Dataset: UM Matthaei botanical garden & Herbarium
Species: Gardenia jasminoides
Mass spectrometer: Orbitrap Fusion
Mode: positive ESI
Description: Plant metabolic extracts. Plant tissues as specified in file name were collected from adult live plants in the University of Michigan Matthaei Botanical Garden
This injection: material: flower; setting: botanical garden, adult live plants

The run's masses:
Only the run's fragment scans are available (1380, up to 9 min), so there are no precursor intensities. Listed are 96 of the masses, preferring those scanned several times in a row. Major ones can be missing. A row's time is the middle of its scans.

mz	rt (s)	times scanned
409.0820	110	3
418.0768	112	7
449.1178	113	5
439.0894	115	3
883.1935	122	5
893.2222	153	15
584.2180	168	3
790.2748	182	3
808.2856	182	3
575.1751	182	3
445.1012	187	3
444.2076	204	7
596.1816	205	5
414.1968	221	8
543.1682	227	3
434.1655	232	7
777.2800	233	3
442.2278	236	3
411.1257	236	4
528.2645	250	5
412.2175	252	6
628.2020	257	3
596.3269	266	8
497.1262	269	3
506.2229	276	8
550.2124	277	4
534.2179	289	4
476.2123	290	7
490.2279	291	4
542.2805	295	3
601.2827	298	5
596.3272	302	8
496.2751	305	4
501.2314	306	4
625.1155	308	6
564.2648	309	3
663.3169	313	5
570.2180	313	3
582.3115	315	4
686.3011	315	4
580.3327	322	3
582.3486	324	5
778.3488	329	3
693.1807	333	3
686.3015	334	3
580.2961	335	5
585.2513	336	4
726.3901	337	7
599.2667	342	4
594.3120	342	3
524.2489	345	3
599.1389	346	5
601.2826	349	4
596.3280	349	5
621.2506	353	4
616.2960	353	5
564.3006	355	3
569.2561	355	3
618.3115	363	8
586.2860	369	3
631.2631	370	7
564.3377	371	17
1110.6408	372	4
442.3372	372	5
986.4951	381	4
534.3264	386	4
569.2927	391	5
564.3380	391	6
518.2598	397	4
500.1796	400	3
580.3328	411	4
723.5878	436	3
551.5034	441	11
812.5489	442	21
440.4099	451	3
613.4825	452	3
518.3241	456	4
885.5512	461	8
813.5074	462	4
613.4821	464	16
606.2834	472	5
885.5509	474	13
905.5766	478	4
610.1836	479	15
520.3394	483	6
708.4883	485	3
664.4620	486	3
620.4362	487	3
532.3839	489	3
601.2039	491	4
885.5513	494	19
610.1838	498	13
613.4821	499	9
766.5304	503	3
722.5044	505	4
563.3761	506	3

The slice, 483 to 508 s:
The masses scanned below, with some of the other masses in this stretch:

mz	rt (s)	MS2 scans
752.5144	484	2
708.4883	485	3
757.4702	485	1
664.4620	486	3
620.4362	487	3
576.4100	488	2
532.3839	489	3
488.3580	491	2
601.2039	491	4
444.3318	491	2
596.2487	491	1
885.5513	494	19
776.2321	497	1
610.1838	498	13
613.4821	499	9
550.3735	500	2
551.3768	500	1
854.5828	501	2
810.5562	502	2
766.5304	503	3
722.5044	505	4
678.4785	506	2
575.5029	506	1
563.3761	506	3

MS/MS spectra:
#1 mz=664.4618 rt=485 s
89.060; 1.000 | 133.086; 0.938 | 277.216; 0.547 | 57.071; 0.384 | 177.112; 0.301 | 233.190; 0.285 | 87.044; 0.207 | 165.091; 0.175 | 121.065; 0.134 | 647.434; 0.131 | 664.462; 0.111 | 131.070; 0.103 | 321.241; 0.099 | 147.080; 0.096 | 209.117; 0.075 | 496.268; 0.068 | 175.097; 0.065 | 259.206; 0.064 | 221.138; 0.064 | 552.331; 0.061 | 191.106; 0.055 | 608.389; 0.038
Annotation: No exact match. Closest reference: Nonoxynol-9, CCCCCCCCCc1ccc(OCCOCCOCCOCCOCCOCCOCCOCCOCCO)cc1 ([M+NH4]+ 634.4525), shifted by +30.0106 (+CH2O). Ion C34H66NO11+, neutral C34H62O11. The link is tentative.
Peak formulas, by exact mass:
  57.071 C4H9+
  87.044 C4H7O2+
  89.060 C4H9O2+
  121.065 C8H9O+
  131.070 C6H11O3+
  133.086 C6H13O3+
  147.080 C10H11O+
  165.091 C10H13O2+
  175.097 C8H15O4+
  177.112 C8H17O4+
  191.106 C12H15O2+
  209.117 C12H17O3+
  221.138 C10H21O5+
  277.216 C18H29O2+
  321.241 C20H33O3+
  664.462 C34H66NO11+ precursor

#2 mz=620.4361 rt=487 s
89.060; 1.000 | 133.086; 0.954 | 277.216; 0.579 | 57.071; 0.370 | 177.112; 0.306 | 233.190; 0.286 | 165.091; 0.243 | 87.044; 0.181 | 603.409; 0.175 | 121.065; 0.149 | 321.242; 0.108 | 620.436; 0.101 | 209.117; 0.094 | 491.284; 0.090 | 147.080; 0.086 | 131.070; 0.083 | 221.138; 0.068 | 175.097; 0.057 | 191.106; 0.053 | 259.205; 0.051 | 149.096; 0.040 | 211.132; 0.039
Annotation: Level 3: related to the [M+NH4]+ ion of Nonoxynol-9, CCCCCCCCCc1ccc(OCCOCCOCCOCCOCCOCCOCCOCCOCCO)cc1, with -CH2 (-14.0157 Da). Formula C32H58O10, [M+NH4]+. Likely change: one CH2 fewer (demethylated form or lower homolog). The link is tentative.
Peak formulas, by exact mass:
  57.071 C4H9+
  87.044 C4H7O2+
  89.060 C4H9O2+
  121.065 C8H9O+
  131.070 C6H11O3+
  133.086 C6H13O3+
  147.080 C10H11O+
  149.096 C10H13O+
  165.091 C10H13O2+
  175.097 C8H15O4+
  177.112 C8H17O4+
  191.106 C12H15O2+
  209.117 C12H17O3+
  211.132 C12H19O3+
  221.138 C10H21O5+
  233.190 C16H25O+
  259.205 C18H27O+
  277.216 C18H29O2+
  321.242 C20H33O3+
  491.284 C24H43O10+ (C8H19N lost)
  603.409 C32H59O10+ (NH3 lost)
  620.436 C32H62NO10+ precursor

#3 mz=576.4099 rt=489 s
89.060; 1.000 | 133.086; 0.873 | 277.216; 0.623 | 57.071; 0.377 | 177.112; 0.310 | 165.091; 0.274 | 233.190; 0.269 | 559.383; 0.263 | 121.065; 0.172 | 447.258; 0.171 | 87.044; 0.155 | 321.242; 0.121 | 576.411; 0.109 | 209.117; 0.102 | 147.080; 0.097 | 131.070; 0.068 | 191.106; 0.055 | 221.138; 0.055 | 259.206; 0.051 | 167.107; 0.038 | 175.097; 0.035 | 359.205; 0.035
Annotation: [M+NH4]+ of C30H54O9; best candidate, uncertain: Anapoe-X-114, CC(C)(C)CC(C)(C)c1ccc(OCCOCCOCCOCCOCCOCCOCCOCCO)cc1. (p = 0.54).
Chance of each structure for C30H54O9 [M+NH4]+:
  Anapoe-X-114, CC(C)(C)CC(C)(C)c1ccc(OCCOCCOCCOCCOCCOCCOCCOCCO)cc1 54%
  CCCCCCCCc1ccc(OCCOCCOCCOCCOCCOCCOCCOCCO)cc1 11%
  other 35%
Peak formulas, by exact mass:
  57.071 C4H9+
  87.044 C4H7O2+
  89.060 C4H9O2+
  121.065 C8H9O+
  131.070 C6H11O3+
  133.086 C6H13O3+
  147.080 C10H11O+
  165.091 C10H13O2+
  177.112 C8H17O4+
  191.106 C12H15O2+
  209.117 C12H17O3+
  221.138 C10H21O5+
  233.190 C16H25O+
  259.206 C18H27O+
  277.216 C18H29O2+
  447.258 C22H39O9+ (C8H19N lost)
  559.383 C30H55O9+ (NH3 lost)
  576.411 C30H58NO9+ precursor

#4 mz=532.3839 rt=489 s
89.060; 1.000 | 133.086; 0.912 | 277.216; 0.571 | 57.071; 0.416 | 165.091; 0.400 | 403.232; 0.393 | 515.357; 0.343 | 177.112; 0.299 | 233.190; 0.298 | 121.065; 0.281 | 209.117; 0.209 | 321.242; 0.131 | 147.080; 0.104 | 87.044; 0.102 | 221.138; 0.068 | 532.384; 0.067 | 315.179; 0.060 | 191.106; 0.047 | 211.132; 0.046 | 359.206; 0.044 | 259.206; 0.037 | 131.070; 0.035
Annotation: Likely CC(C)(C)CC(C)(C)c1ccc(OCCOCCOCCOCCOCCOCCOCCO)cc1 (C28H50O8, [M+NH4]+). (p = 0.76). Class: Benzene and substituted derivatives.
Chance of each structure for C28H50O8 [M+NH4]+:
  CC(C)(C)CC(C)(C)c1ccc(OCCOCCOCCOCCOCCOCCOCCO)cc1 76%
  other 24%
Peak formulas, by exact mass:
  57.071 C4H9+
  87.044 C4H7O2+
  121.065 C8H9O+
  147.080 C10H11O+
  165.091 C10H13O2+
  191.106 C12H15O2+
  209.117 C12H17O3+
  211.132 C12H19O3+
  233.190 C16H25O+
  277.216 C18H29O2+
  359.206 C18H31O7+ (C10H23NO lost)
  403.232 C20H35O8+ (C8H19N lost)
  515.357 C28H51O8+ (NH3 lost)
  532.384 C28H54NO8+ precursor

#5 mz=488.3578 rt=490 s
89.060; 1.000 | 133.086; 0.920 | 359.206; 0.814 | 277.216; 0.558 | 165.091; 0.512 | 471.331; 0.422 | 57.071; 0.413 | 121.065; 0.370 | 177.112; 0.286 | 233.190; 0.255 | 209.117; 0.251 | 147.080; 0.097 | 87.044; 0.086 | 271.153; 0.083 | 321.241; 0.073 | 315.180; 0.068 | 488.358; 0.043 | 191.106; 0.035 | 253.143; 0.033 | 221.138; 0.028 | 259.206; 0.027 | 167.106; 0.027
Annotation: Likely CC(C)(C)CC(C)(C)c1ccc(OCCOCCOCCOCCOCCOCCO)cc1 (C26H46O7, [M+NH4]+). (p = 0.78).
Chance of each structure for C26H46O7 [M+NH4]+:
  CC(C)(C)CC(C)(C)c1ccc(OCCOCCOCCOCCOCCOCCO)cc1 78%
  other 22%
Peak formulas, by exact mass:
  57.071 C4H9+
  87.044 C4H7O2+
  121.065 C8H9O+
  147.080 C10H11O+
  165.091 C10H13O2+
  209.117 C12H17O3+
  233.190 C16H25O+
  271.153 C14H23O5+
  315.180 C16H27O6+ (C10H23NO lost)
  359.206 C18H31O7+ (C8H19N lost)
  471.331 C26H47O7+ (NH3 lost)
  488.358 C26H50NO7+ precursor

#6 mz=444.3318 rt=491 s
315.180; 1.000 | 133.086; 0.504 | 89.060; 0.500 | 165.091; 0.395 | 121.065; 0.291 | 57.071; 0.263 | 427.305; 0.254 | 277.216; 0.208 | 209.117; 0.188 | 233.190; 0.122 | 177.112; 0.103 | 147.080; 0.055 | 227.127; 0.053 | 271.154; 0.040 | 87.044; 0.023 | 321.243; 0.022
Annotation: Likely CC(C)(C)CC(C)(C)c1ccc(OCCOCCOCCOCCOCCO)cc1 (C24H42O6, [M+NH4]+). (p = 0.77). Class: Benzene and substituted derivatives.
Chance of each structure for C24H42O6 [M+NH4]+:
  CC(C)(C)CC(C)(C)c1ccc(OCCOCCOCCOCCOCCO)cc1 77%
  other 23%
Peak formulas, by exact mass:
  57.071 C4H9+
  121.065 C8H9O+
  147.080 C10H11O+
  165.091 C10H13O2+
  209.117 C12H17O3+
  227.127 C12H19O4+
  233.190 C16H25O+
  271.154 C14H23O5+ (C10H23NO lost)
  315.180 C16H27O6+ (C8H19N lost)
  427.305 C24H43O6+ (NH3 lost)

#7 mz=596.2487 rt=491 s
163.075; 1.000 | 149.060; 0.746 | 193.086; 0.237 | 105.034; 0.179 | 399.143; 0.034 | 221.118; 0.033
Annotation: C32H38NO10+; most likely C32H34O10 as [M+NH4]+. No structure assigned. (p = 0.89).
Peak formulas, by exact mass:
  105.034 C7H5O+
  149.060 C9H9O2+
  163.075 C10H11O2+
  193.086 C11H13O3+

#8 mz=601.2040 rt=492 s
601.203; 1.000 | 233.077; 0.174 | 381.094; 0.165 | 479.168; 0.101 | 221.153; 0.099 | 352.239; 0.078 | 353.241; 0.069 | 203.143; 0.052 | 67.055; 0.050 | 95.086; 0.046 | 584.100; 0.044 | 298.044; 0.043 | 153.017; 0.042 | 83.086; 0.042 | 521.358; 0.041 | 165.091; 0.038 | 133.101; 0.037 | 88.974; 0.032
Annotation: Elutes with scan 7, and the two masses fit one molecule, C32H34O10, as [M+NH4]+ there and [M+Na]+ here. That would make the ion C32H34NaO10+.
Peak formulas, by exact mass:
  67.055 C5H7+
  83.086 C6H11+
  95.086 C7H11+
  133.101 C10H13+
  153.017 C7H5O4+
  165.091 C10H13O2+
  203.143 C14H19O+
  221.153 C14H21O2+
  298.044 C14H11NaO6+•
  381.094 C19H18NaO7+
  479.168 C25H28NaO8+ (C7H6O2 lost)
  601.203 C32H34NaO10+ precursor

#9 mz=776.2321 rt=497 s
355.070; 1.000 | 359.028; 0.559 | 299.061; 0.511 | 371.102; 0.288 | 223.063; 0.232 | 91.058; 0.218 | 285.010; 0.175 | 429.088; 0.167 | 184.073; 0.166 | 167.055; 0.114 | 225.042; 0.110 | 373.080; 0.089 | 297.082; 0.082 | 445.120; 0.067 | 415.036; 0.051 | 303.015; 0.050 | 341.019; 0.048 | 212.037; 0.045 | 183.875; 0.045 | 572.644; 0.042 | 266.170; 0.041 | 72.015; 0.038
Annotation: Likely siloxane background ion. (p = 0.95)

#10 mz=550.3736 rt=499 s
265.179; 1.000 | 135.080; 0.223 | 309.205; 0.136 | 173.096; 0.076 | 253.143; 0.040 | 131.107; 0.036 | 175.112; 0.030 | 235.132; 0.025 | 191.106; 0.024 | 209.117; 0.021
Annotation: Composition C31H52NO7+; not identified further. (p = 1.00). Class: Benzene and substituted derivatives.
Peak formulas, by exact mass:
  135.080 C9H11O+
  173.096 C12H13O+
  253.143 C14H21O4+
  265.179 C16H25O3+
  309.205 C18H29O4+

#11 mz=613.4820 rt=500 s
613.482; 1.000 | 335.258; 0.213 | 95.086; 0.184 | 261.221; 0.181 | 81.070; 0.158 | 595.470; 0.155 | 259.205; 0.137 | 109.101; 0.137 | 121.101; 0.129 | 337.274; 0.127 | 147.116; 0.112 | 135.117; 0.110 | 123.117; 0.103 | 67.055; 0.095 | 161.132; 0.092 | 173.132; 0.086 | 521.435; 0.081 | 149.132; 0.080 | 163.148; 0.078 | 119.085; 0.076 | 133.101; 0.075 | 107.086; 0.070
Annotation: Composition C39H65O5+; not identified further. (p = 1.00).
Peak formulas, by exact mass:
  67.055 C5H7+
  81.070 C6H9+
  95.086 C7H11+
  107.086 C8H11+
  109.101 C8H13+
  119.085 C9H11+
  121.101 C9H13+
  123.117 C9H15+
  133.101 C10H13+
  135.117 C10H15+
  147.116 C11H15+
  149.132 C11H17+
  161.132 C12H17+
  163.148 C12H19+
  173.132 C13H17+
  259.205 C18H27O+
  261.221 C18H29O+
  335.258 C21H35O3+
  337.274 C21H37O3+
  521.435 C36H57O2+ (C3H8O3 lost)
  613.482 C39H65O5+ precursor

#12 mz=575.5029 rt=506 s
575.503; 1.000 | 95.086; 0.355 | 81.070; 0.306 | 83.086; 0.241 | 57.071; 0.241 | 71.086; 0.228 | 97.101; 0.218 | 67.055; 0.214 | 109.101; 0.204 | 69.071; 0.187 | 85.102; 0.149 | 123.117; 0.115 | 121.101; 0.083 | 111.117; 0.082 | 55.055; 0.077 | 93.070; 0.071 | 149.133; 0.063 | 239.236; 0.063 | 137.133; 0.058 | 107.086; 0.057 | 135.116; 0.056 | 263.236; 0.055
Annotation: C37H67O4+; most likely C37H68O5 as [M+H-H2O]+. No structure assigned. (p = 0.95).
Peak formulas, by exact mass:
  55.055 C4H7+
  57.071 C4H9+
  67.055 C5H7+
  69.071 C5H9+
  71.086 C5H11+
  81.070 C6H9+
  83.086 C6H11+
  85.102 C6H13+
  93.070 C7H9+
  95.086 C7H11+
  97.101 C7H13+
  107.086 C8H11+
  109.101 C8H13+
  111.117 C8H15+
  121.101 C9H13+
  123.117 C9H15+
  135.116 C10H15+
  137.133 C10H17+
  149.133 C11H17+
  239.236 C16H31O+
  575.503 C37H67O4+ precursor

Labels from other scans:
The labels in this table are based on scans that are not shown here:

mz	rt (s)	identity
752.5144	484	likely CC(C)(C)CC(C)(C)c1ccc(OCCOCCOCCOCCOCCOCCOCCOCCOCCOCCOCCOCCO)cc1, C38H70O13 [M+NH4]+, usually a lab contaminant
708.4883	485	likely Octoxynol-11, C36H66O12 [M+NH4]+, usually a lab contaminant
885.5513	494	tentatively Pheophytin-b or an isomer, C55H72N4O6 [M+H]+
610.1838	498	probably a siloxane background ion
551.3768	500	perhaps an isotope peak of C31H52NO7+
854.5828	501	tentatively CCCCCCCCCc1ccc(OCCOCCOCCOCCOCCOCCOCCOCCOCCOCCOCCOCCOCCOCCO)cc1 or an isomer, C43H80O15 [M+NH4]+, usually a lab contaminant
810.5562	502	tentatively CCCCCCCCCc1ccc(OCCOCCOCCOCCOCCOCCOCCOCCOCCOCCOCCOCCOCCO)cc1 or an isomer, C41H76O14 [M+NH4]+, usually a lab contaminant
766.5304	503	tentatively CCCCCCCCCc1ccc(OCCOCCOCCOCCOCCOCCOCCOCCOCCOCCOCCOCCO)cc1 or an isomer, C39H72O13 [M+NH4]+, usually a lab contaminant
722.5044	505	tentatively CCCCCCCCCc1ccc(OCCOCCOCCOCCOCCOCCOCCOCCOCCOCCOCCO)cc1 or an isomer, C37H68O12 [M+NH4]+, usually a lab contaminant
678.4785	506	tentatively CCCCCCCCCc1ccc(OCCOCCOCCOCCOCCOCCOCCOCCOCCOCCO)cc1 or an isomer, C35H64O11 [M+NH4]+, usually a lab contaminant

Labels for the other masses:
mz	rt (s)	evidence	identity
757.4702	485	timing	probably [M+Na]+ of the molecule that gives 752.5144 (C38H70O13), usually a lab contaminant
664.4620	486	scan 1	probably C34H62O11 [M+NH4]+, in a PEG-type series, so probably a contaminant
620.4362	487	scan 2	probably C32H58O10 [M+NH4]+, in a PEG-type series, so probably a contaminant
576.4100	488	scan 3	tentatively Anapoe-X-114, C30H54O9 [M+NH4]+, usually a lab contaminant
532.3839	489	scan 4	likely CC(C)(C)CC(C)(C)c1ccc(OCCOCCOCCOCCOCCOCCOCCO)cc1, C28H50O8 [M+NH4]+, usually a lab contaminant
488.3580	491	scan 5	likely CC(C)(C)CC(C)(C)c1ccc(OCCOCCOCCOCCOCCOCCO)cc1, C26H46O7 [M+NH4]+, usually a lab contaminant
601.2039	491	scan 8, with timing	probably [M+Na]+ of the molecule that gives 596.2487 (C32H34O10)
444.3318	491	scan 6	likely CC(C)(C)CC(C)(C)c1ccc(OCCOCCOCCOCCOCCO)cc1, C24H42O6 [M+NH4]+, usually a lab contaminant
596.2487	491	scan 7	probably C32H34O10 [M+NH4]+
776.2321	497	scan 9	probably a siloxane background ion
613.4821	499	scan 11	C39H65O5+
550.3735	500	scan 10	C31H52NO7+
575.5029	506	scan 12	probably C37H68O5 [M+H-H2O]+
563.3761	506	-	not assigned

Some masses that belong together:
- At 484 s, 2 masses probably come from one molecule, likely CC(C)(C)CC(C)(C)c1ccc(OCCOCCOCCOCCOCCOCCOCCOCCOCCOCCOCCOCCO)cc1 (C38H70O13), usually a lab contaminant: 752.5144 [M+NH4]+ and 757.4702 [M+Na]+.
- At 491 s, 2 masses probably come from one molecule, C32H34O10: 596.2487 [M+NH4]+ and 601.2039 [M+Na]+.